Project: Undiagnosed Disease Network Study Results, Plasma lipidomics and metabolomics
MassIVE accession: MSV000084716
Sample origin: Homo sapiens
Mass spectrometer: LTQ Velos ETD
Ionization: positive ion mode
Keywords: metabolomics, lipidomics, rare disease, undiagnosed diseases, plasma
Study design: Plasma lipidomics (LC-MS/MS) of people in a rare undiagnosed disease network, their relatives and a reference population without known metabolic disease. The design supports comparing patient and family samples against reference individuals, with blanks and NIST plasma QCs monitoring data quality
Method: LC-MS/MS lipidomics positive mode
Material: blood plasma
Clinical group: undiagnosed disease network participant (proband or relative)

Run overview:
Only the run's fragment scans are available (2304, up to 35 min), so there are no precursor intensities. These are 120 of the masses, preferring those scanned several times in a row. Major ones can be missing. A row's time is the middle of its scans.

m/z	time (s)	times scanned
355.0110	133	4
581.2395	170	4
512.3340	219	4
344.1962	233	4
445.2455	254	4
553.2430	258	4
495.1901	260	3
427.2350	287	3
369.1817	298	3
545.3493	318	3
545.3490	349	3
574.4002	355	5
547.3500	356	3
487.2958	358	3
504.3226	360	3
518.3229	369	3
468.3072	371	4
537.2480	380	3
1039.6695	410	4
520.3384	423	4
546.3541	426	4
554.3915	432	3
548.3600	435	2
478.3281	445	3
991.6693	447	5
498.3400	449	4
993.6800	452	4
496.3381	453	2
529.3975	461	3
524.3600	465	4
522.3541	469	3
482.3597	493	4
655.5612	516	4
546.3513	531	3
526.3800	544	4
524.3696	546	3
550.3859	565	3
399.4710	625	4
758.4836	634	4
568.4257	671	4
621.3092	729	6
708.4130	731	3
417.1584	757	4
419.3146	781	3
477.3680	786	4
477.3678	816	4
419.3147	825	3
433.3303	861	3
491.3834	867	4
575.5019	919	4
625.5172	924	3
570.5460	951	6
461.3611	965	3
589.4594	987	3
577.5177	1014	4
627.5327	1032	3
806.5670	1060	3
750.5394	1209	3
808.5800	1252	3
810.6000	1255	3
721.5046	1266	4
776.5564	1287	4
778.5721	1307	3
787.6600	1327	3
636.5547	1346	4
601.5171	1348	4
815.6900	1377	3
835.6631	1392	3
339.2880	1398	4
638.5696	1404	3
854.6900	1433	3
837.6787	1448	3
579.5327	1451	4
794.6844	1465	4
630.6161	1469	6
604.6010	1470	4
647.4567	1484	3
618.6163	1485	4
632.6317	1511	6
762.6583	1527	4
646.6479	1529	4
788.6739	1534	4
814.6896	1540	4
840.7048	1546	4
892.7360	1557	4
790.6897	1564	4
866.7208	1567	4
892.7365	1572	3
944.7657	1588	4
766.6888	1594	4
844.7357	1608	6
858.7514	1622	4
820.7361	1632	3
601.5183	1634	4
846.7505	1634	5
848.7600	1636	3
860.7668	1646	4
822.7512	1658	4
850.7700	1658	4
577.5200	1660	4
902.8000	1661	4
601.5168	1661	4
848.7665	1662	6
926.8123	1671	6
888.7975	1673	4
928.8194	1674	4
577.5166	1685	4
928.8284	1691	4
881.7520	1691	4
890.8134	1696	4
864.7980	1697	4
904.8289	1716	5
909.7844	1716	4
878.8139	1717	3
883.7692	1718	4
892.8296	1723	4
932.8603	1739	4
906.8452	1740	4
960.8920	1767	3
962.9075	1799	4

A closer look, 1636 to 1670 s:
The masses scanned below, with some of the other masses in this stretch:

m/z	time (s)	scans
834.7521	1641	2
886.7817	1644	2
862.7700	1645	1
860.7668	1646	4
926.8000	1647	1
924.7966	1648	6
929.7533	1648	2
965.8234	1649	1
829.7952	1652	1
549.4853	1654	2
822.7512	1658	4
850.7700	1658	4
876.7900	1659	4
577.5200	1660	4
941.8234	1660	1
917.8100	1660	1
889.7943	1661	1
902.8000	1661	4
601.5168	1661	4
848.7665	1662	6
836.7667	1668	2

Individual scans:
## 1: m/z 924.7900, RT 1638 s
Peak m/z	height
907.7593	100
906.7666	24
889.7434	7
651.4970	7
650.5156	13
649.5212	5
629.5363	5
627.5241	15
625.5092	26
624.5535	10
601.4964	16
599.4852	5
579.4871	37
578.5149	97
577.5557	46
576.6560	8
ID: Composition C59H104NO6+; not identified further. Class: Glycerolipids. The selected precursor is its M+2 isotope peak.

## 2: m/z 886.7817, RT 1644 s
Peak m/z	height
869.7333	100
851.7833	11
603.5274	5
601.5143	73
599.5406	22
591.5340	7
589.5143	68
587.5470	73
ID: Tentative composition C56H104NO6+.

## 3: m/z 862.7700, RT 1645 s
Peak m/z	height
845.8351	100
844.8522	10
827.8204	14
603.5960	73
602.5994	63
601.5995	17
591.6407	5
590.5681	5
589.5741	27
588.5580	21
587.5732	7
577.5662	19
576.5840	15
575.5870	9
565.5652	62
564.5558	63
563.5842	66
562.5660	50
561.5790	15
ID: Tentative composition C54H102NO6+. The selected precursor is its M+2 isotope peak.

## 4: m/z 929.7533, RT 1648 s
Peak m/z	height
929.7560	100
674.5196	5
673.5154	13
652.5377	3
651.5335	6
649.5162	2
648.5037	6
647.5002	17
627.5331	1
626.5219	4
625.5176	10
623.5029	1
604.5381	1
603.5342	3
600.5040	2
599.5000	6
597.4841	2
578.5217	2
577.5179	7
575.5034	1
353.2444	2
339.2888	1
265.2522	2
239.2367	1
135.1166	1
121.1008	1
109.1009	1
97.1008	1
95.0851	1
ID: Tentative composition C59H102NaO6+.
Annotated peaks: m/z 929.7560 C59H102NaO6+ (precursor) | m/z 673.5154 C43H70NaO4+ | m/z 623.5029 C41H67O4+ | m/z 603.5342 C39H71O4+ | m/z 575.5034 C37H67O4+ | m/z 353.2444 C22H34NaO2+ | m/z 339.2888 C21H39O3+ | m/z 265.2522 C18H33O+ | m/z 239.2367 C16H31O+ | m/z 135.1166 C10H15+ | m/z 121.1008 C9H13+ | m/z 109.1009 C8H13+ | m/z 97.1008 C7H13+ | m/z 95.0851 C7H11+

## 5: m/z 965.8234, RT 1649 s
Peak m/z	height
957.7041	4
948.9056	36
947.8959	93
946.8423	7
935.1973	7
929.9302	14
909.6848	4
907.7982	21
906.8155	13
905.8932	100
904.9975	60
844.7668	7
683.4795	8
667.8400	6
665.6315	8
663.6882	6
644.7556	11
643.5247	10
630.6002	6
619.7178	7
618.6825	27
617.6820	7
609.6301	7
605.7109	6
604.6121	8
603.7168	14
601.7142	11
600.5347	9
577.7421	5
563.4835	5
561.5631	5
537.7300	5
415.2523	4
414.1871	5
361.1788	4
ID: Tentative composition C61H109N2O6+. Another ion of the same compound would help confirm this.

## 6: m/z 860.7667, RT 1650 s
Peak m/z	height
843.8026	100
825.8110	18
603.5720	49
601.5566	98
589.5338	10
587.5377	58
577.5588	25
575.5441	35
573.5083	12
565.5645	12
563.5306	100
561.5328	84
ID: Tentative composition C54H102NO6+.

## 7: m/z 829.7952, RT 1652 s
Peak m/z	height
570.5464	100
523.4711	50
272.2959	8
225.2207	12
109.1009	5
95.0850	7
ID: Fragments with one fitting formula: 109.1009 C8H13+, 95.0850 C7H11+. Formula: undetermined. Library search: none.

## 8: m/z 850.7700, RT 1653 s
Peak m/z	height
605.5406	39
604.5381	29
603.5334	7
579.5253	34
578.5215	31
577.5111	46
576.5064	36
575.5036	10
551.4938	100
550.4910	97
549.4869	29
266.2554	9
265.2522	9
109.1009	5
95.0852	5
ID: Tentative composition C53H102NO6+. The selected precursor is its M+2 isotope peak.

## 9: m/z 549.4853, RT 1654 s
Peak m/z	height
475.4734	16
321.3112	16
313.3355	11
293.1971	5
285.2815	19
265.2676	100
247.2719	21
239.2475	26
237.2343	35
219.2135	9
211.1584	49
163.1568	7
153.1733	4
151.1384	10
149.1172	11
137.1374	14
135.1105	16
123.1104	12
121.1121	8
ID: Composition C35H65O4+; not identified further. This scan alone may not settle the call.

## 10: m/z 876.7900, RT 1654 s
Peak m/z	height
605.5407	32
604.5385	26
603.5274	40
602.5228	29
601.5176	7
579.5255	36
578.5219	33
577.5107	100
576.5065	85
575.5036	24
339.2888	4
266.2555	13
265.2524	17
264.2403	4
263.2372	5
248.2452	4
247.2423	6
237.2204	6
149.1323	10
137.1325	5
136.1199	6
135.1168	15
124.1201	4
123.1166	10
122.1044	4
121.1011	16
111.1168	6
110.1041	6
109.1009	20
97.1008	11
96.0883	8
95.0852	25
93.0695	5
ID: Tentative composition C55H104NO6+. The selected precursor is its M+2 isotope peak.

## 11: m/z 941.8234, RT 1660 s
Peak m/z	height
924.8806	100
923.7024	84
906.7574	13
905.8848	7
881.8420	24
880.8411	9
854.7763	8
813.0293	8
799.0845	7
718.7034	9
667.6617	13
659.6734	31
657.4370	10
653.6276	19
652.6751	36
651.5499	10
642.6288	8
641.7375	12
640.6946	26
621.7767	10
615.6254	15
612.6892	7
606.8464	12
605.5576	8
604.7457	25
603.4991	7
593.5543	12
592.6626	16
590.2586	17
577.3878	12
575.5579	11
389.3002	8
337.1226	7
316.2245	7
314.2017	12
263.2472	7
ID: Composition C59H109N2O6+; not identified further. Another ion of the same compound would help confirm this.

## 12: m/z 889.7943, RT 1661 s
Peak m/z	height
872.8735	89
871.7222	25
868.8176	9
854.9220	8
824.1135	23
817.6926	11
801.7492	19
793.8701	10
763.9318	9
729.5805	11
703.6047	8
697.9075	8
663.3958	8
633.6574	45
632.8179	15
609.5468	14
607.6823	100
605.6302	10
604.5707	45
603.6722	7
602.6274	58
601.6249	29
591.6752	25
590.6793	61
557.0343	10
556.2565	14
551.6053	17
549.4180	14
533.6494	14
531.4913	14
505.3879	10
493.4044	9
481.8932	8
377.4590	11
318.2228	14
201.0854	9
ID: Tentative composition C55H105N2O6+. Another ion of the same compound would help confirm this.

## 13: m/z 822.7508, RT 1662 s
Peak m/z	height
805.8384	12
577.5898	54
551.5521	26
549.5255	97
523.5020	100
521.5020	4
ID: Tentative composition C51H100NO6+. Class: Glycerolipids. This scan alone may not settle the call.
Annotated peaks: m/z 577.5898 C39H77O2+ | m/z 549.5255 C36H69O3+

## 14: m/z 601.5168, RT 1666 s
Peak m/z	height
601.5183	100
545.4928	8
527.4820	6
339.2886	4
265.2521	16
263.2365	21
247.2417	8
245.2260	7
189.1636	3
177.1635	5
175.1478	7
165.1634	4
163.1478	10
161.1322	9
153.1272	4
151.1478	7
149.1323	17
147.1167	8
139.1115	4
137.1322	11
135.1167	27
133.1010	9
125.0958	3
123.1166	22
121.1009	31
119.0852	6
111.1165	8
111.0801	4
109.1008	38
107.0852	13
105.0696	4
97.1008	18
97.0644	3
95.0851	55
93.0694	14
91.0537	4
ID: Tentative composition C39H69O4+.
Annotated peaks: m/z 601.5183 C39H69O4+ (precursor) | m/z 545.4928 C36H65O3+ loss of C3H4O | m/z 527.4820 C36H63O2+ loss of C3H6O2 | m/z 339.2886 C21H39O3+ | m/z 265.2521 C18H33O+ | m/z 263.2365 C18H31O+ | m/z 247.2417 C18H31+ | m/z 245.2260 C18H29+ | m/z 189.1636 C14H21+ | m/z 177.1635 C13H21+ | m/z 175.1478 C13H19+ | m/z 165.1634 C12H21+ | m/z 163.1478 C12H19+ | m/z 161.1322 C12H17+ | m/z 153.1272 C10H17O+ | m/z 151.1478 C11H19+ | m/z 149.1323 C11H17+ | m/z 147.1167 C11H15+ | m/z 139.1115 C9H15O+ | m/z 137.1322 C10H17+ | m/z 135.1167 C10H15+ | m/z 133.1010 C10H13+ | m/z 125.0958 C8H13O+ | m/z 123.1166 C9H15+ | m/z 121.1009 C9H13+ | m/z 119.0852 C9H11+ | m/z 111.1165 C8H15+ | m/z 111.0801 C7H11O+ | m/z 109.1008 C8H13+ | m/z 107.0852 C8H11+ | m/z 105.0696 C8H9+ | m/z 97.1008 C7H13+ | m/z 97.0644 C6H9O+ | m/z 95.0851 C7H11+ | m/z 93.0694 C7H9+ | m/z 91.0537 C7H7+

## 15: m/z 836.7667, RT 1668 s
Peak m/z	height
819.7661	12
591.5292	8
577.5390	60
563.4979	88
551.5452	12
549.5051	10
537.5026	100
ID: Composition C52H102NO6+; not identified further.

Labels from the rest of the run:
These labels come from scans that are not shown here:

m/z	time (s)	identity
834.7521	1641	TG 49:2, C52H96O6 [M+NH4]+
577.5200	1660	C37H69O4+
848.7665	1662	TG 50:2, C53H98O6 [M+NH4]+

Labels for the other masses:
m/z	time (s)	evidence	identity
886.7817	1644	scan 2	tentatively C56H104NO6+
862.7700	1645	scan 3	perhaps an isotope peak of C54H102NO6+
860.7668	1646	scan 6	tentatively C54H102NO6+
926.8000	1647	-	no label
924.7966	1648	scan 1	perhaps an isotope peak of C59H104NO6+
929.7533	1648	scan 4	tentatively C59H102NaO6+
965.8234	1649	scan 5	tentatively C61H109N2O6+
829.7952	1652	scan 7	no label
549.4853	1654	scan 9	probably C35H65O4+
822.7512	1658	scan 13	tentatively C51H100NO6+
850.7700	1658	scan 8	perhaps an isotope peak of C53H102NO6+
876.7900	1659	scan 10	perhaps an isotope peak of C55H104NO6+
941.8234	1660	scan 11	probably C59H109N2O6+
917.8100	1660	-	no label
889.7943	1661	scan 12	tentatively C55H105N2O6+
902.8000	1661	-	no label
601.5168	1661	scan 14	tentatively C39H69O4+
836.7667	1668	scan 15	probably C52H102NO6+